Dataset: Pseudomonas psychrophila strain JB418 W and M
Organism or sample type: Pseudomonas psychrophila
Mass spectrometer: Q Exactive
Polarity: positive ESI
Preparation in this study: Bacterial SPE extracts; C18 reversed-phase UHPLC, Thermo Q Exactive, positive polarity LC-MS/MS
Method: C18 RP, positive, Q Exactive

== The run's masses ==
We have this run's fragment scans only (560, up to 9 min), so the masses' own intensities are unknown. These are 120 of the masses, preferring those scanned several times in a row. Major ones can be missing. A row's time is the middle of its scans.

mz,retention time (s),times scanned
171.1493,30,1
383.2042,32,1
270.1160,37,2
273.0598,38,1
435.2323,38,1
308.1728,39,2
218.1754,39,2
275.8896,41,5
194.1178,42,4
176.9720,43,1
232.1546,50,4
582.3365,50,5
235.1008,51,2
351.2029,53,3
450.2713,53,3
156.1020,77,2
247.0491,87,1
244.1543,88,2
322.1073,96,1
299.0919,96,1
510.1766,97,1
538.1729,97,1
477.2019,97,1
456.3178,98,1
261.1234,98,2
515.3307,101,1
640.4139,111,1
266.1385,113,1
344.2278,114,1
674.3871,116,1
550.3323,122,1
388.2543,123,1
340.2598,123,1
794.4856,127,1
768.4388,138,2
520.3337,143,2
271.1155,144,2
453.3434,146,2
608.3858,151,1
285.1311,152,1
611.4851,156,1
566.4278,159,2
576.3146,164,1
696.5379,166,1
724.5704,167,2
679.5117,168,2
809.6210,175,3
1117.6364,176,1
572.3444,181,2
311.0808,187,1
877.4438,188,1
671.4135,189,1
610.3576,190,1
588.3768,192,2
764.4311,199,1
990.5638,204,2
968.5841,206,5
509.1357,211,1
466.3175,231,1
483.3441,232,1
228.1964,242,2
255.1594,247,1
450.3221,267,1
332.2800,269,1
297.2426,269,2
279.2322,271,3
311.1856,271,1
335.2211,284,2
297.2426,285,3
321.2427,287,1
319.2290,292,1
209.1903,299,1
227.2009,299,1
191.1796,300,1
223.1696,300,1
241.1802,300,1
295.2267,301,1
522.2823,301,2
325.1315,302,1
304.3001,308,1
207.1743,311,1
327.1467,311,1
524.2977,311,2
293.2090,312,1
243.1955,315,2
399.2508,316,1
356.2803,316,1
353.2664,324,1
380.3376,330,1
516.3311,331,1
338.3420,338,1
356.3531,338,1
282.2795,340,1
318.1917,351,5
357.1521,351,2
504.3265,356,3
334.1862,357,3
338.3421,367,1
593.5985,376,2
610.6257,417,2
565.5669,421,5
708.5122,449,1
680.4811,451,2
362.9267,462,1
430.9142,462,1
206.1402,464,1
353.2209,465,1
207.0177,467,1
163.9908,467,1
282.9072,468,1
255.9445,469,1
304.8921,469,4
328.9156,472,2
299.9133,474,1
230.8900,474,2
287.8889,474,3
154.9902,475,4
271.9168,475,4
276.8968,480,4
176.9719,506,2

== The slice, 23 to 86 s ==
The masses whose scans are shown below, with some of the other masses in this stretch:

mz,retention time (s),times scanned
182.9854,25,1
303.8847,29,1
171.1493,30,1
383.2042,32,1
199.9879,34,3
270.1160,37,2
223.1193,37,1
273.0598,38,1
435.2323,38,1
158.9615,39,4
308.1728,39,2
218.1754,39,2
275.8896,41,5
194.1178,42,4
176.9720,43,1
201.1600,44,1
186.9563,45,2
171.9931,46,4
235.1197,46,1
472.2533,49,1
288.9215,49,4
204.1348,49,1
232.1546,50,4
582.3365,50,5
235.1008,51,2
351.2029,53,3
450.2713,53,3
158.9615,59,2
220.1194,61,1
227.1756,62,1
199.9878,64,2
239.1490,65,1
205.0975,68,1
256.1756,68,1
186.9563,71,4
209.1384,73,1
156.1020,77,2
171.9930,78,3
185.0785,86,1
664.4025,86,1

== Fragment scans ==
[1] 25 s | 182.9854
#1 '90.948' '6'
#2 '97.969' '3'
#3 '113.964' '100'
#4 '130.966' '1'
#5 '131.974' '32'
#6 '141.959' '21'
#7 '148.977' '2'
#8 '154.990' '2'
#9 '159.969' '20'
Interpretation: Likely inorganic or metal-containing ion.

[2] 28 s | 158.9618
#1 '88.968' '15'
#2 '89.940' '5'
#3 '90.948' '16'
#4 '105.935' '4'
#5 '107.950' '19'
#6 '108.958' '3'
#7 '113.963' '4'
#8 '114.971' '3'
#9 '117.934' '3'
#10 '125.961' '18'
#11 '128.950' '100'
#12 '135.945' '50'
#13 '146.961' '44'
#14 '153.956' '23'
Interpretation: Likely salt cluster ion.

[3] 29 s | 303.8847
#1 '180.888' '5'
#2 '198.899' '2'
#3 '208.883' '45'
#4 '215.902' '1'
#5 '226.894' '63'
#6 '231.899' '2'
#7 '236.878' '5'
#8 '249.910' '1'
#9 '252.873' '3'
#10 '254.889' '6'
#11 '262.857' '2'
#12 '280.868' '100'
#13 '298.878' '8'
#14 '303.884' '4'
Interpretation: Likely inorganic or metal-containing ion.

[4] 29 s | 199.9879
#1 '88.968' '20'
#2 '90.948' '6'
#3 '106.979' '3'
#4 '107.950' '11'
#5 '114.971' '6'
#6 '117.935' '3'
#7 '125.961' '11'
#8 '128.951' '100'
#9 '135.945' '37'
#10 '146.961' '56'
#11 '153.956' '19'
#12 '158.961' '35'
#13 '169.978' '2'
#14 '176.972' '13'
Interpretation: Likely inorganic or metal-containing ion.

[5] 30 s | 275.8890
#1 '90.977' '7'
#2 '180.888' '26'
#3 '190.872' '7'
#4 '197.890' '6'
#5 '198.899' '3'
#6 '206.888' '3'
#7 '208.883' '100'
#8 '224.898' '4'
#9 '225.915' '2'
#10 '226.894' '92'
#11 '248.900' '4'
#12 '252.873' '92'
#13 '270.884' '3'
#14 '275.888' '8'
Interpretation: Likely inorganic or metal-containing ion.

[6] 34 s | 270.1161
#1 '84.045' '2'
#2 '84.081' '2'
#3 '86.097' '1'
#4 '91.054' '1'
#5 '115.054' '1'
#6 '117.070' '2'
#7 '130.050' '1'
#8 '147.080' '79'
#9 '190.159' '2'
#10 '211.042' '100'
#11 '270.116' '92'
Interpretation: Composition C13H20NO3S+; not identified further.
Annotated peaks:
270.116 = C13H20NO3S+ (precursor)
211.042 = C10H11O3S+ (C3H9N lost)
147.080 = C10H11O+

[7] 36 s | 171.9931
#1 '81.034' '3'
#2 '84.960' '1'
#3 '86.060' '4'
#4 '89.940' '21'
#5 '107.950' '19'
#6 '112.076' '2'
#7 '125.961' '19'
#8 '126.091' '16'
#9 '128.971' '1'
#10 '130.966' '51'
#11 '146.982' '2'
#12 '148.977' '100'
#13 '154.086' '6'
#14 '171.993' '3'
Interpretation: Likely inorganic or metal-containing ion.

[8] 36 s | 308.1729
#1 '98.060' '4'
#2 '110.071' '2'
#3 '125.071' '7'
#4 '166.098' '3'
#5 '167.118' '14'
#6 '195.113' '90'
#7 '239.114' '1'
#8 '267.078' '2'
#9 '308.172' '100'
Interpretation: C14H22N5O3+; most likely C14H21N5O3 as [M+H]+. No structure assigned.
Annotated peaks:
308.172 = C14H22N5O3+ (precursor)
195.113 = C10H15N2O2+
167.118 = C9H15N2O+
125.071 = C6H9N2O+
98.060 = C5H8NO+

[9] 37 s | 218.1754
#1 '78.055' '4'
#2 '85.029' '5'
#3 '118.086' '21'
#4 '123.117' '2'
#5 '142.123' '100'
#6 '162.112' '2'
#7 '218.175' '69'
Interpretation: Composition C11H24NO3+; not identified further.
Annotated peaks:
218.175 = C11H24NO3+ (precursor)
142.123 = C8H16NO+ (C3H8O2 lost)
118.086 = C5H12NO2+
85.029 = C4H5O2+
78.055 = C2H8NO2+

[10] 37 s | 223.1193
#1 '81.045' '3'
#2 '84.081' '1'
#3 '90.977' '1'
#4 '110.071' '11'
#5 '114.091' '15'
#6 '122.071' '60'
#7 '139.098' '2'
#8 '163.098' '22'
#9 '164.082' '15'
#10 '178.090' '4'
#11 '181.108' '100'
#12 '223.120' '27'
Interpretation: C10H15N4O2+; most likely C10H14N4O2 as [M+H]+. No structure assigned.
Chance of each structure for C10H14N4O2 [M+H]+:
N-[(4-acetamido-2-methylpyrimidin-5-yl)methyl]acetamide, CC(=O)NCc1cnc(C)nc1NC(C)=O (0.16)
other (0.84)
Annotated peaks:
223.120 = C10H15N4O2+ (precursor)
181.108 = C8H13N4O+ (C2H2O lost)
164.082 = C8H10N3O+ (C2H5NO lost)
163.098 = C8H11N4+ (C2H4O2 lost)
122.071 = C6H8N3+
114.091 = C6H12NO+
110.071 = C5H8N3+

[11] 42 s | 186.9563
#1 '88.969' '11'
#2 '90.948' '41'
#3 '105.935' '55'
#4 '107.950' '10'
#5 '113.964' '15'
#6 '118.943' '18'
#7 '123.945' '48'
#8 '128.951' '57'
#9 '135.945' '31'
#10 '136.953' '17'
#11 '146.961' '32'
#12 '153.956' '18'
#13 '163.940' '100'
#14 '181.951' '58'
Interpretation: Likely inorganic or metal-containing ion.

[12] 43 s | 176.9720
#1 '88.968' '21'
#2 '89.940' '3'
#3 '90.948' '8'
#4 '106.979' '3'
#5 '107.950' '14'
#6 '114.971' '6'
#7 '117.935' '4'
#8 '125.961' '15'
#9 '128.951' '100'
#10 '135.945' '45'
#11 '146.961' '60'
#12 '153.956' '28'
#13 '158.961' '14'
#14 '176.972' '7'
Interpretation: Likely inorganic or metal-containing ion.

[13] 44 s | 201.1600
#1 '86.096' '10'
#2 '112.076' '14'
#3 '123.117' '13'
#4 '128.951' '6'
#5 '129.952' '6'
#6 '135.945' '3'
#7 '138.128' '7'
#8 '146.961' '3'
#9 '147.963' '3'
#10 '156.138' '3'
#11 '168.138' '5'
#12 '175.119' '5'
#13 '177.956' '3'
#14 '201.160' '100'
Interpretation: Best ion formula, uncertain: C10H21N2O2+. The call may need more than this one scan.
Annotated peaks:
201.160 = C10H21N2O2+ (precursor)
156.138 = C9H18NO+ (CH3NO lost)
138.128 = C9H16N+ (CH5NO2 lost)
123.117 = C9H15+ (CH6N2O2 lost)
112.076 = C6H10NO+ (C4H11NO lost)
86.096 = C5H12N+

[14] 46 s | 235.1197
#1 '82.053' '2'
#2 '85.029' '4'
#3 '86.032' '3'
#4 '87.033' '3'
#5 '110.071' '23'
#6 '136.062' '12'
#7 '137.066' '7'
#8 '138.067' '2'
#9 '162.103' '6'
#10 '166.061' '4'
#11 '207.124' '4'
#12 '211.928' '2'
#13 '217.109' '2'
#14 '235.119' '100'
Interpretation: Precursor loses H2O to 217.109, CO to 207.124. Small ions: 85.029 C4H5O2+.

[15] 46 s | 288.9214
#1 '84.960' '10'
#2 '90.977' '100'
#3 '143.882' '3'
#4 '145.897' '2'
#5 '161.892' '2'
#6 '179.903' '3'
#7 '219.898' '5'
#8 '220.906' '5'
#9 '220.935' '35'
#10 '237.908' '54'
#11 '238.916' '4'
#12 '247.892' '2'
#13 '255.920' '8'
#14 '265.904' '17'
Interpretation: Likely inorganic or metal-containing ion.

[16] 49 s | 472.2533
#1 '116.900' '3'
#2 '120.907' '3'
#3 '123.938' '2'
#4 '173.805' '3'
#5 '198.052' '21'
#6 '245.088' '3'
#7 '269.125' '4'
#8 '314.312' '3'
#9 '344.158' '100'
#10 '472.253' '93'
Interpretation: C22H35N5NaO5+; most likely C22H35N5O5 as [M+Na]+. No structure assigned. Another ion of the same compound would help confirm this.
Annotated peaks:
472.253 = C22H35N5NaO5+ (precursor)
344.158 = C16H23N3NaO4+
198.052 = C10H9NNaO2+

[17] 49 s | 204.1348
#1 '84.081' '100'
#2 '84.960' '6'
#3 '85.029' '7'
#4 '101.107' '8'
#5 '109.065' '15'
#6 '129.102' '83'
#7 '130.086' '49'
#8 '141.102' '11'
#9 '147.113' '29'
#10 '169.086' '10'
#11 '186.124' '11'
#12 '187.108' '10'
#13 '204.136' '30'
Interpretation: Composition C8H18N3O3+; not identified further. Class: Carboxylic acids and derivatives.
Annotated peaks:
204.136 = C8H18N3O3+ (precursor)
187.108 = C8H15N2O3+ (NH3 lost)
186.124 = C8H16N3O2+ (H2O lost)
147.113 = C6H15N2O2+ (C2H3NO lost)
141.102 = C7H13N2O+ (CH5NO2 lost)
130.086 = C6H12NO2+ (C2H6N2O lost)
129.102 = C6H13N2O+ (C2H5NO2 lost)
109.065 = C7H9O+
101.107 = C5H13N2+
85.029 = C4H5O2+
84.081 = C5H10N+

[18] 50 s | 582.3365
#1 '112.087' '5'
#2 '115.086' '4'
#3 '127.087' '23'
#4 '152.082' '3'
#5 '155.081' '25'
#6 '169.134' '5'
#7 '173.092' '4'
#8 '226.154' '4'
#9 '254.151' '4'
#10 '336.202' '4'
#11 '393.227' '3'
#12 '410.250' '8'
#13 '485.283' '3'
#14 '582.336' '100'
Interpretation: Small ions: 173.092 C7H13N2O3+, 127.087 C6H11N2O+, 115.086 C5H11N2O+, 112.087 C5H10N3+.

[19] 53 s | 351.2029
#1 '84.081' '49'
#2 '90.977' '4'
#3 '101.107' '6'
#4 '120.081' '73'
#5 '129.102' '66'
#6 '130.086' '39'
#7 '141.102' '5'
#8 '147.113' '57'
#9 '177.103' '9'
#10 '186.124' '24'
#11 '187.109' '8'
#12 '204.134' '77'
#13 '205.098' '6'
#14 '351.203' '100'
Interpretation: Likely phenylalanylglycyllysine, NCCCCC(NC(=O)CNC(=O)C(N)Cc1ccccc1)C(=O)O or a close isomer (C17H26N4O4, [M+H]+).
Annotated peaks:
351.203 = C17H27N4O4+ (precursor)
205.098 = C11H13N2O2+
204.134 = C8H18N3O3+
187.109 = C8H15N2O3+
186.124 = C8H16N3O2+
177.103 = C10H13N2O+
147.113 = C6H15N2O2+
141.102 = C7H13N2O+
130.086 = C6H12NO2+
129.102 = C6H13N2O+
120.081 = C8H10N+
101.107 = C5H13N2+
84.081 = C5H10N+

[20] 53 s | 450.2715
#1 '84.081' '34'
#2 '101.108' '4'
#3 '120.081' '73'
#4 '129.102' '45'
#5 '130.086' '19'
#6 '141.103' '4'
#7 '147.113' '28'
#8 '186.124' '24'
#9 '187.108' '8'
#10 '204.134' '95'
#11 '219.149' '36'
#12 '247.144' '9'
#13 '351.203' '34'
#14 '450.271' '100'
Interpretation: Comes out with scan 16, and the two masses fit one molecule, C22H35N5O5, as [M+Na]+ there and [M+H]+ here. That would make the ion C22H36N5O5+.
Chance of each structure for C22H35N5O5 [M+H]+:
CC(C)C(N)C(=O)NC(Cc1ccccc1)C(=O)NCC(=O)NC(CCCCN)C(=O)O (in silico) (0.22)
other (0.78)
Annotated peaks:
450.271 = C22H36N5O5+ (precursor)
351.203 = C17H27N4O4+ (C5H9NO lost)
247.144 = C14H19N2O2+
219.149 = C13H19N2O+
204.134 = C8H18N3O3+
187.108 = C8H15N2O3+
186.124 = C8H16N3O2+
147.113 = C6H15N2O2+
141.103 = C7H13N2O+
130.086 = C6H12NO2+
129.102 = C6H13N2O+
120.081 = C8H10N+
101.108 = C5H13N2+
84.081 = C5H10N+

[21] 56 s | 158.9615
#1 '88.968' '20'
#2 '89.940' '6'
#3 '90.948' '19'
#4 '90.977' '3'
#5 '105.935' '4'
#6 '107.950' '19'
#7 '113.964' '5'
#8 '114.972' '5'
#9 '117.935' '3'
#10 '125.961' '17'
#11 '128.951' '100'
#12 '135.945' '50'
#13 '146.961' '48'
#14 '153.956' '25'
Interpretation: Likely salt cluster ion.

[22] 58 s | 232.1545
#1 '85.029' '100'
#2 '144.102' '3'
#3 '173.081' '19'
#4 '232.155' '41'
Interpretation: Composition C11H22NO4+; not identified further.
Annotated peaks:
232.155 = C11H22NO4+ (precursor)
173.081 = C8H13O4+ (C3H9N lost)
85.029 = C4H5O2+

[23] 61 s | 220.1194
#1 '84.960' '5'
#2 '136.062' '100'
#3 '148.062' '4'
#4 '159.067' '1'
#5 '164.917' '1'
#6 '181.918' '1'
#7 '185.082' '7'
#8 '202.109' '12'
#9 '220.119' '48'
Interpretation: Zeatin, CC(=CCNc1nc[nH]c2ncnc1-2)CO; C10H13N5O, [M+H]+. No standard was run. Class: Imidazopyrimidines.
Chance of each structure for C10H13N5O [M+H]+:
Zeatin, CC(=CCNc1nc[nH]c2ncnc1-2)CO (0.93)
other (0.07)
Annotated peaks:
220.119 = C10H14N5O+ (precursor)
202.109 = C10H12N5+ (H2O lost)
185.082 = C10H9N4+ (H2O + NH3 lost)
136.062 = C5H6N5+ protonated adenine

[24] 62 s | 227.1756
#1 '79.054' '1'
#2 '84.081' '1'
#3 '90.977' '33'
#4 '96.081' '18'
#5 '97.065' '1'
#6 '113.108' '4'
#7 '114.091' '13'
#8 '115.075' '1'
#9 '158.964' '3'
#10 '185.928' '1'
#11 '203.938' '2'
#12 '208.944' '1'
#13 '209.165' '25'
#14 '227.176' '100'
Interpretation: Best ion formula, uncertain: C12H23N2O2+.
Annotated peaks:
227.176 = C12H23N2O2+ (precursor)
209.165 = C12H21N2O+ (H2O lost)
114.091 = C6H12NO+
113.108 = C6H13N2+
96.081 = C6H10N+

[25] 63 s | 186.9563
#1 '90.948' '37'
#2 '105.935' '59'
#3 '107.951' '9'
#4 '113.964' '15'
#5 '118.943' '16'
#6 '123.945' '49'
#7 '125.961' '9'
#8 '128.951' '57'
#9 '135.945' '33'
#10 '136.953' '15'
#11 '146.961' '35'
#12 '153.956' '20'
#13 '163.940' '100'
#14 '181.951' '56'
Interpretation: Likely inorganic or metal-containing ion.

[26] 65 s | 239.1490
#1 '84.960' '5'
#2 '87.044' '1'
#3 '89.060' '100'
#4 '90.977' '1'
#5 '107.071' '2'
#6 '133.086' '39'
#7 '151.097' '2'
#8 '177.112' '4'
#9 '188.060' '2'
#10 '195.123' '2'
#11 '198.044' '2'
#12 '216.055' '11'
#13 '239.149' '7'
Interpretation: [M+H]+ of C10H22O6, probably pentaethylene glycol, OCCOCCOCCOCCOCCO.
Chance of each structure for C10H22O6 [M+H]+:
pentaethylene glycol, OCCOCCOCCOCCOCCO (0.84)
other (0.16)
Annotated peaks:
239.149 = C10H23O6+ (precursor)
133.086 = C6H13O3+
89.060 = C4H9O2+

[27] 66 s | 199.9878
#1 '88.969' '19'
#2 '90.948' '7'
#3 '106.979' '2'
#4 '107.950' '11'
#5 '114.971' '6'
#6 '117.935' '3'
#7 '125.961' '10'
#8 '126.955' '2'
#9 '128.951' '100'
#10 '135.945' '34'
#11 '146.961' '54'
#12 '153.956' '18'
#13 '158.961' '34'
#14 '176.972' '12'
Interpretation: Likely inorganic or metal-containing ion.

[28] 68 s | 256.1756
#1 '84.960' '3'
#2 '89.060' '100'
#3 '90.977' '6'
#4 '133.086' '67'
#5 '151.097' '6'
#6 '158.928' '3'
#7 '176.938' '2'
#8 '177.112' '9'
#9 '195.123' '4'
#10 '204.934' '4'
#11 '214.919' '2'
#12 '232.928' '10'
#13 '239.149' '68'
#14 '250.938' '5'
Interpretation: Elutes with scan 26, and together they fit one molecule, C10H22O6, as [M+H]+ there and [M+NH4]+ here. pentaethylene glycol, OCCOCCOCCOCCOCCO; C10H22O6, [M+NH4]+. No standard was run.
Chance of each structure for C10H22O6 [M+NH4]+:
pentaethylene glycol, OCCOCCOCCOCCOCCO (0.90)
other (0.10)
Annotated peaks:
239.149 = C10H23O6+ (NH3 lost)
177.112 = C8H17O4+
151.097 = C6H15O4+
133.086 = C6H13O3+
89.060 = C4H9O2+

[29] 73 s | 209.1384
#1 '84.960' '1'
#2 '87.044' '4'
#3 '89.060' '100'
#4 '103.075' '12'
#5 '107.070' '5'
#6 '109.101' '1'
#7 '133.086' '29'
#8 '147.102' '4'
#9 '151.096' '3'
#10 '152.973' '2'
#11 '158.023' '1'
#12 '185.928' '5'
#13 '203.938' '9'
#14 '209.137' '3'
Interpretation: C9H21O5+; most likely C9H20O5 as [M+H]+. No structure assigned.
Chance of each structure for C9H20O5 [M+H]+:
2-[2-[2-(2-hydroxyethoxy)ethoxy]ethoxy]propan-1-ol, CC(CO)OCCOCCOCCO (in silico) (0.16)
COCCOCCOCCOCCO (0.06)
other (0.78)
Annotated peaks:
209.137 = C9H21O5+ (precursor)
133.086 = C6H13O3+ (C3H8O2 lost)
107.070 = C4H11O3+
103.075 = C5H11O2+
89.060 = C4H9O2+

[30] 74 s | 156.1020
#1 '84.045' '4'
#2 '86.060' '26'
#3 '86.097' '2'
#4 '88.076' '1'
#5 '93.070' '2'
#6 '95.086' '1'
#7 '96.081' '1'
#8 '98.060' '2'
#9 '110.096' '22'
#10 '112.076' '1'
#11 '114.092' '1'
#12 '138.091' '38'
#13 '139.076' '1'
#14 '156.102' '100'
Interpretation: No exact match. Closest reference: 5-aminolevulinic acid, NCC(=O)CCC(=O)O ([M+H-H2O]+ 114.0550), shifted by +42.0470 (+C3H6). That gives C8H14NO2+. The formula is firmer than the structure.
Annotated peaks:
156.102 = C8H14NO2+ (precursor)
139.076 = C8H11O2+ (NH3 lost)
138.091 = C8H12NO+ (H2O lost)
114.092 = C6H12NO+ (C2H2O lost)
110.096 = C7H12N+ (CH2O2 lost)
96.081 = C6H10N+ (C2H4O2 lost)
95.086 = C7H11+ (CH3NO2 lost)
86.060 = C4H8NO+ (C4H6O lost)
84.045 = C4H6NO+ (C4H8O lost)

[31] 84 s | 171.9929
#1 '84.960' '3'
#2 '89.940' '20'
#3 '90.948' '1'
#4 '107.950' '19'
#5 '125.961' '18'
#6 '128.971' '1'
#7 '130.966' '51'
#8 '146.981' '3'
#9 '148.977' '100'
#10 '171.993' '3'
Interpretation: Likely inorganic or metal-containing ion.

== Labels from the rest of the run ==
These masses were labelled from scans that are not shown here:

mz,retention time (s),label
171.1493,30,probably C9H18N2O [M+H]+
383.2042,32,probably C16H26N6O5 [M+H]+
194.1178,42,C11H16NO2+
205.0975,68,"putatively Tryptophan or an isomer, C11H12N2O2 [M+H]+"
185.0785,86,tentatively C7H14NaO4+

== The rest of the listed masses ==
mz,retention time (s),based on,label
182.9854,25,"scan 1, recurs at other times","probably an inorganic or metal-containing ion (perhaps background, or a peak's tail)"
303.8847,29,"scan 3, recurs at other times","probably an inorganic or metal-containing ion (perhaps background, or a peak's tail)"
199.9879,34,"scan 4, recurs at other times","probably an inorganic or metal-containing ion (perhaps background, or a peak's tail)"
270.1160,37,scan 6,C13H20NO3S+
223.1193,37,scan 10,probably C10H14N4O2 [M+H]+
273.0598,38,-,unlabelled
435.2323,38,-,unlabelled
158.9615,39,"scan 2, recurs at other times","probably a salt cluster ion (perhaps background, or a peak's tail)"
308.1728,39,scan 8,probably C14H21N5O3 [M+H]+
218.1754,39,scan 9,C11H24NO3+
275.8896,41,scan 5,probably an inorganic or metal-containing ion
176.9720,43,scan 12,probably an inorganic or metal-containing ion
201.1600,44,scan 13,tentatively C10H21N2O2+
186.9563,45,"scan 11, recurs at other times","probably an inorganic or metal-containing ion (perhaps background, or a peak's tail)"
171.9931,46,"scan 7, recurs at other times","probably an inorganic or metal-containing ion (perhaps background, or a peak's tail)"
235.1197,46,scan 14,unlabelled
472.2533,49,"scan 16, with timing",probably [M+Na]+ of the molecule that gives 450.2713 (C22H35N5O5)
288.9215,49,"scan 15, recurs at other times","probably an inorganic or metal-containing ion (perhaps background, or a peak's tail)"
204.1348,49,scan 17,C8H18N3O3+
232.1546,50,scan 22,C11H22NO4+
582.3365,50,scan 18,unlabelled
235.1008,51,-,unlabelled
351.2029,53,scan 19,"likely phenylalanylglycyllysine or an isomer, C17H26N4O4 [M+H]+"
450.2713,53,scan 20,probably C22H35N5O5 [M+H]+
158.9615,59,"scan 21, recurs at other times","probably a salt cluster ion (perhaps background, or a peak's tail)"
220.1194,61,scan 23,"Zeatin, C10H13N5O [M+H]+"
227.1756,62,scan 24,tentatively C12H23N2O2+
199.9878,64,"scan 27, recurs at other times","probably an inorganic or metal-containing ion (perhaps background, or a peak's tail)"
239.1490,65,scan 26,"likely pentaethylene glycol, C10H22O6 [M+H]+, usually a lab contaminant"
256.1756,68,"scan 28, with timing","probably [M+NH4]+ of the molecule that gives 239.1490 (likely pentaethylene glycol), usually a lab contaminant"
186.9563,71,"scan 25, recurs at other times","probably an inorganic or metal-containing ion (perhaps background, or a peak's tail)"
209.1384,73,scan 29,probably C9H20O5 [M+H]+
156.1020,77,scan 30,C8H14NO2+
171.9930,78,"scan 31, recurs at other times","probably an inorganic or metal-containing ion (perhaps background, or a peak's tail)"
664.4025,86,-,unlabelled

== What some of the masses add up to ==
- At 53 s, 2 masses probably come from one molecule, C22H35N5O5: 450.2713 [M+H]+ and 472.2533 [M+Na]+.
- At 65 s, 2 masses probably come from one molecule, likely pentaethylene glycol (C10H22O6), usually a lab contaminant: 239.1490 [M+H]+ and 256.1756 [M+NH4]+.